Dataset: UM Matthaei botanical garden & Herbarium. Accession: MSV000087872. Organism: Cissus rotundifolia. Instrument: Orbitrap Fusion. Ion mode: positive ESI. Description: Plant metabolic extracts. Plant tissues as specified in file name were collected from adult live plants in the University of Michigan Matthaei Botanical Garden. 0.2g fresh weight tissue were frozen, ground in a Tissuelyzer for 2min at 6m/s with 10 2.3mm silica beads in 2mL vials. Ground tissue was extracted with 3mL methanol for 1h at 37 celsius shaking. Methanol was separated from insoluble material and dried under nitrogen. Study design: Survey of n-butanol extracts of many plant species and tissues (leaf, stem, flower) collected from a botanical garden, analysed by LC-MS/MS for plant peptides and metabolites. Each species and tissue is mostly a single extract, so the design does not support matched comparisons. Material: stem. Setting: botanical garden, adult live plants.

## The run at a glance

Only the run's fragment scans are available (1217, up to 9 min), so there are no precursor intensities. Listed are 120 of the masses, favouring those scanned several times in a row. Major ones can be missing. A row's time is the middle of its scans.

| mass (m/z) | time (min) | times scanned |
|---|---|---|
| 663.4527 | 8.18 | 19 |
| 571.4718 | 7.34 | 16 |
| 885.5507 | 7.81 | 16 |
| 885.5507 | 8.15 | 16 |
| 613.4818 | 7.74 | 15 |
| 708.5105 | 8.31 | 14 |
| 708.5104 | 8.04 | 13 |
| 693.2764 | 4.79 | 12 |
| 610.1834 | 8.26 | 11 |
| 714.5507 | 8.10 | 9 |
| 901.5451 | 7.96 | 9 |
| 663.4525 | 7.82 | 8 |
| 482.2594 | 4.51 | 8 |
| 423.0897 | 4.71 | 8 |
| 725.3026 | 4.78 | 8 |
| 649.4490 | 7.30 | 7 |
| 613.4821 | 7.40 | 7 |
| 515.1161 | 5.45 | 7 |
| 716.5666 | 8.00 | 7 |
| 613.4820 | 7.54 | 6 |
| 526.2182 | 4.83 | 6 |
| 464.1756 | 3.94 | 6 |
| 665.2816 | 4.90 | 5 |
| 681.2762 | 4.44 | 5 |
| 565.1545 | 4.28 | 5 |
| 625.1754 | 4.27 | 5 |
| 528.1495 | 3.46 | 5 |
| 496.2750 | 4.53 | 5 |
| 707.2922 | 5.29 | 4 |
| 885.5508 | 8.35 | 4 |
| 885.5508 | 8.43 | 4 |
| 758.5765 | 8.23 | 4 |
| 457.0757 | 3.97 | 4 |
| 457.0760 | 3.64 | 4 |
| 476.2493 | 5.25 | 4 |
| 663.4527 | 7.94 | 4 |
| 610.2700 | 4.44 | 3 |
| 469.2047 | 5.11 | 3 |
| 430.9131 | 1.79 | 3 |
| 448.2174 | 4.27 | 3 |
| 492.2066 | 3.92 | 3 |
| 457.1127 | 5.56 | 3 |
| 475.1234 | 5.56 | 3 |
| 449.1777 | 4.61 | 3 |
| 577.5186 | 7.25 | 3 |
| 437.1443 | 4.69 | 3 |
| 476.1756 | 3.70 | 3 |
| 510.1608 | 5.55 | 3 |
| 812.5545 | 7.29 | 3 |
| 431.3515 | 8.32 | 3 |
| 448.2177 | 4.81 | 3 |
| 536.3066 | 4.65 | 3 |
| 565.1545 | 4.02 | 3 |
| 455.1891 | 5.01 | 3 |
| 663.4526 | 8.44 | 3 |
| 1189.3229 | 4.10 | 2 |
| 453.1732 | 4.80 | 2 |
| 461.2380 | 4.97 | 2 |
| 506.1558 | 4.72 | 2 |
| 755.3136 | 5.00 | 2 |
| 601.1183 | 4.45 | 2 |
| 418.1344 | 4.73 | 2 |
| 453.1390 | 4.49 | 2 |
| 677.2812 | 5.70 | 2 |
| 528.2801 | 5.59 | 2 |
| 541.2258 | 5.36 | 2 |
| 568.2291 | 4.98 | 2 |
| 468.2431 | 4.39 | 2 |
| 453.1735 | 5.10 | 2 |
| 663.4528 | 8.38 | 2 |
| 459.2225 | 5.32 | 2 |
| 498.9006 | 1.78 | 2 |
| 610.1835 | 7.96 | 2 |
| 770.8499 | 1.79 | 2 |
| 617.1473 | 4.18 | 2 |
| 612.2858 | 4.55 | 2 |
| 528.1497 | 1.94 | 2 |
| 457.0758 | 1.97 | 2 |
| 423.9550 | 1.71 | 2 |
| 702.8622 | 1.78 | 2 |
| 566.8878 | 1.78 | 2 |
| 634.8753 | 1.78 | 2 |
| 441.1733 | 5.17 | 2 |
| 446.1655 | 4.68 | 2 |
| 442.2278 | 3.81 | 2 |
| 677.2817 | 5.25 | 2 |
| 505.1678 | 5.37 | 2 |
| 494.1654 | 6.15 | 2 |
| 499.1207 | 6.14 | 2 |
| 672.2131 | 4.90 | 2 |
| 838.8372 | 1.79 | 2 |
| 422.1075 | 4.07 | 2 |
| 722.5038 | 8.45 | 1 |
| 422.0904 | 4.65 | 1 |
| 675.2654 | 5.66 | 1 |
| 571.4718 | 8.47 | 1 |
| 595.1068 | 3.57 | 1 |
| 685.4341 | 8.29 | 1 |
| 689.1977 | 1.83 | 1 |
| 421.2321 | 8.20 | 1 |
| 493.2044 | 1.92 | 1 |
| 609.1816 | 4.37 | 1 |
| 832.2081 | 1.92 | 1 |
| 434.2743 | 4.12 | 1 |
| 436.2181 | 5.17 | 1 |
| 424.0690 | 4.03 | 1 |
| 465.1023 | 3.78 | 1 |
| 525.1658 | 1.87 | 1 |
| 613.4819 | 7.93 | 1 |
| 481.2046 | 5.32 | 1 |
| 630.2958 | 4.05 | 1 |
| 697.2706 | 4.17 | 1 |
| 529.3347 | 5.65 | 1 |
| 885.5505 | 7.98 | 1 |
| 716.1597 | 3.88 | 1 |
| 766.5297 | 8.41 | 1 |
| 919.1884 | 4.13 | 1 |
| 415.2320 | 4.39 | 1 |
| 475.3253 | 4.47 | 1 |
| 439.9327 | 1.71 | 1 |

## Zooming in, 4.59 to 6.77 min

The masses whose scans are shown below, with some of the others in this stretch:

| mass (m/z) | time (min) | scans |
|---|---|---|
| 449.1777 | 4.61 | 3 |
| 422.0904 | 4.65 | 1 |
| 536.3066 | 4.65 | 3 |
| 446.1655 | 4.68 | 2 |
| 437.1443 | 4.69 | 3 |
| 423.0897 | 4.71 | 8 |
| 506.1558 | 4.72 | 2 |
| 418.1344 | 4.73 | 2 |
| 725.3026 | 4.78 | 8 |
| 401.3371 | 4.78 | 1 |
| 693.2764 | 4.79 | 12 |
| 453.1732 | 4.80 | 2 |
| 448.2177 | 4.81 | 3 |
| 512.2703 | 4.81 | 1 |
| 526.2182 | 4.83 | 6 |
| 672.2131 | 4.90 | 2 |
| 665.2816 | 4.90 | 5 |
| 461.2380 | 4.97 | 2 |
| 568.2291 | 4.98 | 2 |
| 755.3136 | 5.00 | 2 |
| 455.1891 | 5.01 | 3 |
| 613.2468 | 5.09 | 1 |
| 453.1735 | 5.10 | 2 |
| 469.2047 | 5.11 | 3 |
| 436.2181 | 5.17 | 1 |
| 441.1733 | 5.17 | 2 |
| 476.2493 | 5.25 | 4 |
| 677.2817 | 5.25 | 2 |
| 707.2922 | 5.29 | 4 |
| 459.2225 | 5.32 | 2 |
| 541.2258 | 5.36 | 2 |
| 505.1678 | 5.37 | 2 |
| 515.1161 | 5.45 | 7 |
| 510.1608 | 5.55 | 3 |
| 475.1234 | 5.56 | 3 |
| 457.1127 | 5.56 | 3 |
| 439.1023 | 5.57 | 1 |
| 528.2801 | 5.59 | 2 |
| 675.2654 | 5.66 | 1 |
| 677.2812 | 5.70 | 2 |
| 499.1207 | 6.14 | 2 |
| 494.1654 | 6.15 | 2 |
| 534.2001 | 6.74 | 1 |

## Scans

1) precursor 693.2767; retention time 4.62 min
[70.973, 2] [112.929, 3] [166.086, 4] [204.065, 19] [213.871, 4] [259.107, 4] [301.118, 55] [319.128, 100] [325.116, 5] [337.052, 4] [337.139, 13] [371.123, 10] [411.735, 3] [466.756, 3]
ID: Assigned ions: 319.128 C16H19N2O5+, 301.118 C16H17N2O4+, 204.065 C11H10NO3+. Likely formula C35H40N4O11 ([M+H]+, ion C35H41N4O11+). (p = 0.74).
Candidates for C35H40N4O11 [M+H]+, with the chance of each:
COC(=O)C1C(=O)c2c([nH]c(Cc3[nH]c(C=O)c(C)c3CCO)c2C)C1c1[nH]c(C=C2NC(=O)C(C(O)CO)=C2CO)c(C)c1CCC(=O)O (in silico) 0.11
none of these 0.89

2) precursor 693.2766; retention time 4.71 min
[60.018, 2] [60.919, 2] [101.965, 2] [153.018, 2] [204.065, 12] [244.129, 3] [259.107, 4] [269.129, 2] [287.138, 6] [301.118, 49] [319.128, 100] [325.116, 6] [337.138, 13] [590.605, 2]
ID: Tentative composition C35H41N4O11+. (p = 0.74) Likely class: Tetrapyrroles and derivatives.

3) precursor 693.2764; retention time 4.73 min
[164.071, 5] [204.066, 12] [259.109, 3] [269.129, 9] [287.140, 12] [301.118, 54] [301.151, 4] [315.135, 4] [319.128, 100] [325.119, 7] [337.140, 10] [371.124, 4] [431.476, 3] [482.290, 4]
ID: Likely formula C35H40N4O11 ([M+H]+, ion C35H41N4O11+). (p = 0.72). Likely class: Tetrapyrroles and derivatives.
Candidates for C35H40N4O11 [M+H]+, with the chance of each:
COC(=O)C1C(=O)c2c([nH]c(Cc3[nH]c(C=O)c(C)c3CCO)c2C)C1c1[nH]c(C=C2NC(=O)C(C(O)CO)=C2CO)c(C)c1CCC(=O)O (in silico) 0.11
none of these 0.89

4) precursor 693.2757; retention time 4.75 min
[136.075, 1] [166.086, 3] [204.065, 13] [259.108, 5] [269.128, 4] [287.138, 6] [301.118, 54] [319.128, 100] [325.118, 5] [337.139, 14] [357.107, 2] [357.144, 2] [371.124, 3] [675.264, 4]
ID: Assigned ions: 319.128 C16H19N2O5+, 301.118 C16H17N2O4+. Likely formula C35H40N4O11 ([M+H]+, ion C35H41N4O11+). (p = 0.74). Likely class: Tetrapyrroles and derivatives.
Candidates for C35H40N4O11 [M+H]+, with the chance of each:
COC(=O)C1C(=O)c2c([nH]c(Cc3[nH]c(C=O)c(C)c3CCO)c2C)C1c1[nH]c(C=C2NC(=O)C(C(O)CO)=C2CO)c(C)c1CCC(=O)O (in silico) 0.11
none of these 0.89

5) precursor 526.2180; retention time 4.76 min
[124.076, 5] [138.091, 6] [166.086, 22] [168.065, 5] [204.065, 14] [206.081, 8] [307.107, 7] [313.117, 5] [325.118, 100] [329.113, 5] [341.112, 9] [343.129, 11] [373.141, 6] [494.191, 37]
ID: Likely formula C27H31N3O8 ([M+H]+, ion C27H32N3O8+). (p = 0.84) Likely class: Tetrapyrroles and derivatives.

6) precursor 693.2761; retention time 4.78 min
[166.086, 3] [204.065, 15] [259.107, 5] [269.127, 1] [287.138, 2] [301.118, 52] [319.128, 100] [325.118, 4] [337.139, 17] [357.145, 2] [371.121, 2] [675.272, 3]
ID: Likely formula C35H40N4O11 ([M+H]+, ion C35H41N4O11+). (p = 0.74). Likely class: Tetrapyrroles and derivatives.
Candidates for C35H40N4O11 [M+H]+, with the chance of each:
COC(=O)C1C(=O)c2c([nH]c(Cc3[nH]c(C=O)c(C)c3CCO)c2C)C1c1[nH]c(C=C2NC(=O)C(C(O)CO)=C2CO)c(C)c1CCC(=O)O (in silico) 0.11
none of these 0.89

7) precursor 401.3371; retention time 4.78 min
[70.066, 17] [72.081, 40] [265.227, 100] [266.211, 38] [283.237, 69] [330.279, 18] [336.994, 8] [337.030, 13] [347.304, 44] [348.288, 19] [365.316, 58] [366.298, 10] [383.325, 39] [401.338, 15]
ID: Tentative composition C22H45N2O4+. (p = 0.55)

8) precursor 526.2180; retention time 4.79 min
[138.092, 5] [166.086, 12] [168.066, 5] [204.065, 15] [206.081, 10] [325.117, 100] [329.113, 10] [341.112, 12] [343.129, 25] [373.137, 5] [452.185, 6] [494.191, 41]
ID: Fragments: 494.191 C26H28N3O7+, 343.129 C18H19N2O5+, 325.117 C18H17N2O4+, 204.065 C11H10NO3+. Likely formula C27H31N3O8 ([M+H]+, ion C27H32N3O8+). (p = 0.85)

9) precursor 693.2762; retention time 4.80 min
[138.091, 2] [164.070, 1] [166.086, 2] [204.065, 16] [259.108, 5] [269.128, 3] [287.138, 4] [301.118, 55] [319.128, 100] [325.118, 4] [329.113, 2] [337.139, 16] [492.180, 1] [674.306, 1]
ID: Tentative composition C35H41N4O11+. (p = 0.74)

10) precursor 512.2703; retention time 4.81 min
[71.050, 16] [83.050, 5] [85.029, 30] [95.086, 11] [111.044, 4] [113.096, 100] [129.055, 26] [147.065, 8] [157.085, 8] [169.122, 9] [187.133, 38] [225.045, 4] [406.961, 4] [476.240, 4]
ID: Fragments: 187.133 C10H19O3+, 129.055 C6H9O3+, 113.096 C7H13O+, 95.086 C7H11+, 85.029 C4H5O2+, 71.050 C4H7O+. Tentative composition C22H42NO12+. (p = 0.65)

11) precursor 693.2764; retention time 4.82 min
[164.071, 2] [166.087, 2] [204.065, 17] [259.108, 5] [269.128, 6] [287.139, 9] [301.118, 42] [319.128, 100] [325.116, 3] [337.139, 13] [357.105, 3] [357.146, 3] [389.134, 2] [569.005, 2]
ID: Tentative composition C35H41N4O11+. (p = 0.74) Likely class: Tetrapyrroles and derivatives.

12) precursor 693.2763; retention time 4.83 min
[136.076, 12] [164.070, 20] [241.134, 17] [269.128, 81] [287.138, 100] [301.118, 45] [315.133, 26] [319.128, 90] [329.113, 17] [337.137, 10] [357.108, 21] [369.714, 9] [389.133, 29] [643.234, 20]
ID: Fragment formulas: 319.128 C16H19N2O5+, 287.138 C16H19N2O3+, 269.128 C16H17N2O2+. Likely formula C35H40N4O11 ([M+H]+, ion C35H41N4O11+). (p = 0.78)

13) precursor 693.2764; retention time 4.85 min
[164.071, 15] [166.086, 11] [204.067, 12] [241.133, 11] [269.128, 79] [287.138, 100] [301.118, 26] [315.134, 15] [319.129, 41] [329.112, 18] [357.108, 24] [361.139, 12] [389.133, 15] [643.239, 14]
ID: Likely formula C35H40N4O11 ([M+H]+, ion C35H41N4O11+). (p = 0.78)

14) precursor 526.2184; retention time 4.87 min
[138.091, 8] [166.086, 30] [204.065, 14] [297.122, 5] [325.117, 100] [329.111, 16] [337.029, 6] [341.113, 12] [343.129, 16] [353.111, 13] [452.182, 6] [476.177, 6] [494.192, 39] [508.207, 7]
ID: Likely formula C27H31N3O8 ([M+H]+, ion C27H32N3O8+). (p = 0.85) Likely class: Tetrapyrroles and derivatives.

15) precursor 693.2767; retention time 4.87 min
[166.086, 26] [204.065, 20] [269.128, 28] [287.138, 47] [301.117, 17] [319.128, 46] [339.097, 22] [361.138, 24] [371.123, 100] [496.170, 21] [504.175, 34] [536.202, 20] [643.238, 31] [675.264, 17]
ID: Likely formula C35H40N4O11 ([M+H]+, ion C35H41N4O11+). This scan alone may not settle the call. (p = 0.73)

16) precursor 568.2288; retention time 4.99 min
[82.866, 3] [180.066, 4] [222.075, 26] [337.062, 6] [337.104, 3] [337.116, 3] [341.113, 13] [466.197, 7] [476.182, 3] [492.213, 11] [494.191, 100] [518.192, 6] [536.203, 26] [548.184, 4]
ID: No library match. Formula candidates: C29H34N3O9+, score 0.13. Mass differences fit CH4O to 536.203.

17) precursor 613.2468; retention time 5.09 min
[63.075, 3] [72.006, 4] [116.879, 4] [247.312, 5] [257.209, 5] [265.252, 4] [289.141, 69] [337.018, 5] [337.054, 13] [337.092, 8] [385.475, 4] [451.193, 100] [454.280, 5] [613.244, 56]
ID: Tentative composition C27H42NaO14+. (p = 0.74)

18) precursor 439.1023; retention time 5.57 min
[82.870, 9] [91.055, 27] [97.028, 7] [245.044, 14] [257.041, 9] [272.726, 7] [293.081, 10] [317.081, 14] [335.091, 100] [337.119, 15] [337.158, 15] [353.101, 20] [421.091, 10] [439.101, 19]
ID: Peaks explained: 335.091 C20H15O5+, 91.055 C7H7+. Tentative composition C23H19O9+. (p = 0.59)

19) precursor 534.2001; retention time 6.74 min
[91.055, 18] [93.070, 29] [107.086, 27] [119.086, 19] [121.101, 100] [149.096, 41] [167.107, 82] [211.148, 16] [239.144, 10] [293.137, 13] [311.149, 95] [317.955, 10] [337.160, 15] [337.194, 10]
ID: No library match. No formula scored well. Small ions: 121.101 C9H13+, 119.086 C9H11+, 107.086 C8H11+, 93.070 C7H9+, 91.055 C7H7+.

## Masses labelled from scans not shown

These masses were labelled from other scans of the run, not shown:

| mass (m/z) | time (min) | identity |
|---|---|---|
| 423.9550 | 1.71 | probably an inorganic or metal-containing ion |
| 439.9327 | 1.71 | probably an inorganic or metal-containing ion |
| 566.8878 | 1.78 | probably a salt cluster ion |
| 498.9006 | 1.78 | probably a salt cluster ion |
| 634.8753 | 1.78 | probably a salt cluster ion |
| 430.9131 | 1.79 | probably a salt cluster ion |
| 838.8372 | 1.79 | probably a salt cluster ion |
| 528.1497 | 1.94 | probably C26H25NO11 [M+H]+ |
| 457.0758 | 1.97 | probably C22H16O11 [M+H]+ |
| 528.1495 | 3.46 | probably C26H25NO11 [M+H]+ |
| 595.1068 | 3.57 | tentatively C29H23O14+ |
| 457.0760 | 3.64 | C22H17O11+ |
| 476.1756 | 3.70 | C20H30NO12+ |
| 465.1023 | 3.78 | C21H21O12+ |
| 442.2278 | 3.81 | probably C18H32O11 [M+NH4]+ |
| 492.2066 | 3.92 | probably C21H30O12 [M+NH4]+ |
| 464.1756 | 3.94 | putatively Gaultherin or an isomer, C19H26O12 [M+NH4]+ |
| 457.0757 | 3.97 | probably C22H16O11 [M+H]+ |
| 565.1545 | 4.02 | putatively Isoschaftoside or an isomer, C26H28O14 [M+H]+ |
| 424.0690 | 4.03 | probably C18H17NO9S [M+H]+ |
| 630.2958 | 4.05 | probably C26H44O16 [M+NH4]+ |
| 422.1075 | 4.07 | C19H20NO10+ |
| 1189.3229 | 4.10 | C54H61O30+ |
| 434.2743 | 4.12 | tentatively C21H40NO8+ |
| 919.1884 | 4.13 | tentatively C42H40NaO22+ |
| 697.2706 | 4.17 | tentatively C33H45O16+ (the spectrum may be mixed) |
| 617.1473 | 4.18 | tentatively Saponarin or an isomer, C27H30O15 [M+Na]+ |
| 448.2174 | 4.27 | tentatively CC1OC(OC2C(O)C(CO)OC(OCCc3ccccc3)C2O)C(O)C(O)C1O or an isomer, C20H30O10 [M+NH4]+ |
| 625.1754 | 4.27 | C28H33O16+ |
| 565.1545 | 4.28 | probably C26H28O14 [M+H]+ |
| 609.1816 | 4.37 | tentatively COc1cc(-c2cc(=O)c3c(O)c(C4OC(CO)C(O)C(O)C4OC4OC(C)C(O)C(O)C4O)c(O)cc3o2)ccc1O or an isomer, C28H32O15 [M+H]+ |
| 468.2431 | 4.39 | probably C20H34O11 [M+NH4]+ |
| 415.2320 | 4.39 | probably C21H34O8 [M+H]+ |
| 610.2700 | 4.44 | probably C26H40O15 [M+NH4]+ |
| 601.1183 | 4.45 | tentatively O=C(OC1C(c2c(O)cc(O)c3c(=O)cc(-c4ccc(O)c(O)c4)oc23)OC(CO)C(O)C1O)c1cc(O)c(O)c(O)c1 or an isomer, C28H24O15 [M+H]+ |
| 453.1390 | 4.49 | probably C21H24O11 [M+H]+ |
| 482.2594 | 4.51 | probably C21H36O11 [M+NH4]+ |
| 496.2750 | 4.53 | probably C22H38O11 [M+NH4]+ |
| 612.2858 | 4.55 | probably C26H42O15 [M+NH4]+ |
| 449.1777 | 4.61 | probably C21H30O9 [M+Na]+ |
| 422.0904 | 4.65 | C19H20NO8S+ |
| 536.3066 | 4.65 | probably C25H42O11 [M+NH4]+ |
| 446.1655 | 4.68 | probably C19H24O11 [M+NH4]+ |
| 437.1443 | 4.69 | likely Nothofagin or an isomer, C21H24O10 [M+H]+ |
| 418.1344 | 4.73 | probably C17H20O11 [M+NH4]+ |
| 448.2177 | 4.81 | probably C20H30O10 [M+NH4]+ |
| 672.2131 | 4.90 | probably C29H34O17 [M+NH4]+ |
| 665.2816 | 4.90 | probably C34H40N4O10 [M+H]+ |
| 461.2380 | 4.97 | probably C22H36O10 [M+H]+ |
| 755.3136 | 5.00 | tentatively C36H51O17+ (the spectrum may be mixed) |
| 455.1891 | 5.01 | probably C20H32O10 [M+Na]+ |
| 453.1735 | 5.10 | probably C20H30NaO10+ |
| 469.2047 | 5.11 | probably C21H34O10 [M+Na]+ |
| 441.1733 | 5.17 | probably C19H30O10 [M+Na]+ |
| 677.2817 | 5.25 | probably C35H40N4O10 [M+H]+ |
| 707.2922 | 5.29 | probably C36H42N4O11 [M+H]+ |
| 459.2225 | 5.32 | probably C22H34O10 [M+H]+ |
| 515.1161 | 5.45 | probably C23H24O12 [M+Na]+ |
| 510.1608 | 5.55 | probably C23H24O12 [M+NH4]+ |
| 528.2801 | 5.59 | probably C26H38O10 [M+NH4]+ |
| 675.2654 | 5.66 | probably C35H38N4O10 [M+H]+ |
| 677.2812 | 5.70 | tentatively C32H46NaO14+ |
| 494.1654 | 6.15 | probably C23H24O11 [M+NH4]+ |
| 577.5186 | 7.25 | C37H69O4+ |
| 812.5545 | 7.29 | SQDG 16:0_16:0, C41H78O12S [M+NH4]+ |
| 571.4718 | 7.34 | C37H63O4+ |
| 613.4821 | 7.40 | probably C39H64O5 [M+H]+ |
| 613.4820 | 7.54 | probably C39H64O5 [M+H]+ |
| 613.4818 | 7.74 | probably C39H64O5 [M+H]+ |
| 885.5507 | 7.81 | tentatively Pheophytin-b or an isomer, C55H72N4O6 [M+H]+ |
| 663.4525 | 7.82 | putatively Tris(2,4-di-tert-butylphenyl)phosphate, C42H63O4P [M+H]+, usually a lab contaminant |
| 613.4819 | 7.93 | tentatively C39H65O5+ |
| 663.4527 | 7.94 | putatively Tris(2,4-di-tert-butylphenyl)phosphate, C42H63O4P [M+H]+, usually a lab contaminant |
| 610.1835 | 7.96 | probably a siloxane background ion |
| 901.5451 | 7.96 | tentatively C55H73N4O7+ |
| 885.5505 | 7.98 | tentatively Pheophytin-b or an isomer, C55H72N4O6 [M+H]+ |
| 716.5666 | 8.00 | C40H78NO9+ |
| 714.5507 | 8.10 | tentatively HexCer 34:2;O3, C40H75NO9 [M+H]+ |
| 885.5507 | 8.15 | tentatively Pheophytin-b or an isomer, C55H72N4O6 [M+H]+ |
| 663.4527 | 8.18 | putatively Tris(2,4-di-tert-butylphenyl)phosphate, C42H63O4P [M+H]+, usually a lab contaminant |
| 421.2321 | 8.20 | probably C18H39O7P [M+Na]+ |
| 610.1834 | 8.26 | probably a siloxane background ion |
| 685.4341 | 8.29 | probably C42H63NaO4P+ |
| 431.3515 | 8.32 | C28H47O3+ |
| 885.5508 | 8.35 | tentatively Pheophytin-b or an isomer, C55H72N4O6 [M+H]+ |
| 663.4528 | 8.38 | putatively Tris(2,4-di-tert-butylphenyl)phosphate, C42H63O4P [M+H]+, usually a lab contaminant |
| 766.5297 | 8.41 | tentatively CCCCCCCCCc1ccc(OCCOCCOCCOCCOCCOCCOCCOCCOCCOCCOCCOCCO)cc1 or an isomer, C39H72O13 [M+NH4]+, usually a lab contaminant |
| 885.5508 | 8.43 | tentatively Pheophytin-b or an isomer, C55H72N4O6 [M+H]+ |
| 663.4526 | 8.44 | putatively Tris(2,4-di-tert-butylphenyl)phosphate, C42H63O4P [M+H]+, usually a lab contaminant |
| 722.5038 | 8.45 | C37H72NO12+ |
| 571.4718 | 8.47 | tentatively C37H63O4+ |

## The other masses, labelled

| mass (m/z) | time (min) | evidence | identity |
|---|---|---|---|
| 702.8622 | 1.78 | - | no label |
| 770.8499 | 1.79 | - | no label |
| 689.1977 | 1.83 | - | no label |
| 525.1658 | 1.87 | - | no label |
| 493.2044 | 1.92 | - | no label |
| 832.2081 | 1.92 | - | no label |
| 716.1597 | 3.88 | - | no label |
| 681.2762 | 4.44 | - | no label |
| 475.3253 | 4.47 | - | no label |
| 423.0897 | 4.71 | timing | probably [M+Na]+ of the molecule that gives 418.1344 (C17H20O11) |
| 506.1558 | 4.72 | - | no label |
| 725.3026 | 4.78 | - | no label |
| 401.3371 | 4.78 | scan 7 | tentatively C22H45N2O4+ |
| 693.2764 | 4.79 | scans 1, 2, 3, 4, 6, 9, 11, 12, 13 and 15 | probably C35H40N4O11 [M+H]+ |
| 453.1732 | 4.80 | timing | probably [M+Na]+ of the molecule that gives 448.2177 (C20H30O10) |
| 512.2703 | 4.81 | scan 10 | tentatively C22H42NO12+ |
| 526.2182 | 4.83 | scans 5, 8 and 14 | probably C27H31N3O8 [M+H]+ |
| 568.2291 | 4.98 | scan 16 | no label |
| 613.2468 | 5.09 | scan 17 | tentatively C27H42NaO14+ |
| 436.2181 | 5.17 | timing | probably [M+NH4]+ of the molecule that gives 441.1733 (C19H30O10) |
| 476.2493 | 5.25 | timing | probably [M+NH4]+ of the molecule that gives 459.2225 (C22H34O10) |
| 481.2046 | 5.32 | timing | probably [M+Na]+ of the molecule that gives 459.2225 (C22H34O10) |
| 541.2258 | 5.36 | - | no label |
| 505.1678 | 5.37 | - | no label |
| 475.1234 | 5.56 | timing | probably [M+H-H2O]+ of the molecule that gives 510.1608 (C23H24O12) |
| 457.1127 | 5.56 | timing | probably [M+H-2H2O]+ of the molecule that gives 510.1608 (C23H24O12) |
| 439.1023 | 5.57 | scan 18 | tentatively C23H19O9+ |
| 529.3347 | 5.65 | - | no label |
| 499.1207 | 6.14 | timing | probably [M+Na]+ of the molecule that gives 494.1654 (C23H24O11) |
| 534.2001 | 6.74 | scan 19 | no label |
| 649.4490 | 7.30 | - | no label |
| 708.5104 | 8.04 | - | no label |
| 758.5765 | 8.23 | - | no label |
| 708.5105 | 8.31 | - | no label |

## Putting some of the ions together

- At 4.73 min, 2 masses probably come from one molecule, C17H20O11: 418.1344 [M+NH4]+ and 423.0897 [M+Na]+.
- At 4.81 min, 2 masses probably come from one molecule, C20H30O10: 448.2177 [M+NH4]+ and 453.1732 [M+Na]+.
- At 5.17 min, 2 masses probably come from one molecule, C19H30O10: 441.1733 [M+Na]+ and 436.2181 [M+NH4]+.
- At 5.32 min, 3 masses probably come from one molecule, C22H34O10: 459.2225 [M+H]+, 481.2046 [M+Na]+ and 476.2493 [M+NH4]+.
- At 5.55 min, 3 masses probably come from one molecule, C23H24O12: 510.1608 [M+NH4]+, 475.1234 [M+H-H2O]+ and 457.1127 [M+H-2H2O]+.
- At 6.15 min, 2 masses probably come from one molecule, C23H24O11: 494.1654 [M+NH4]+ and 499.1207 [M+Na]+.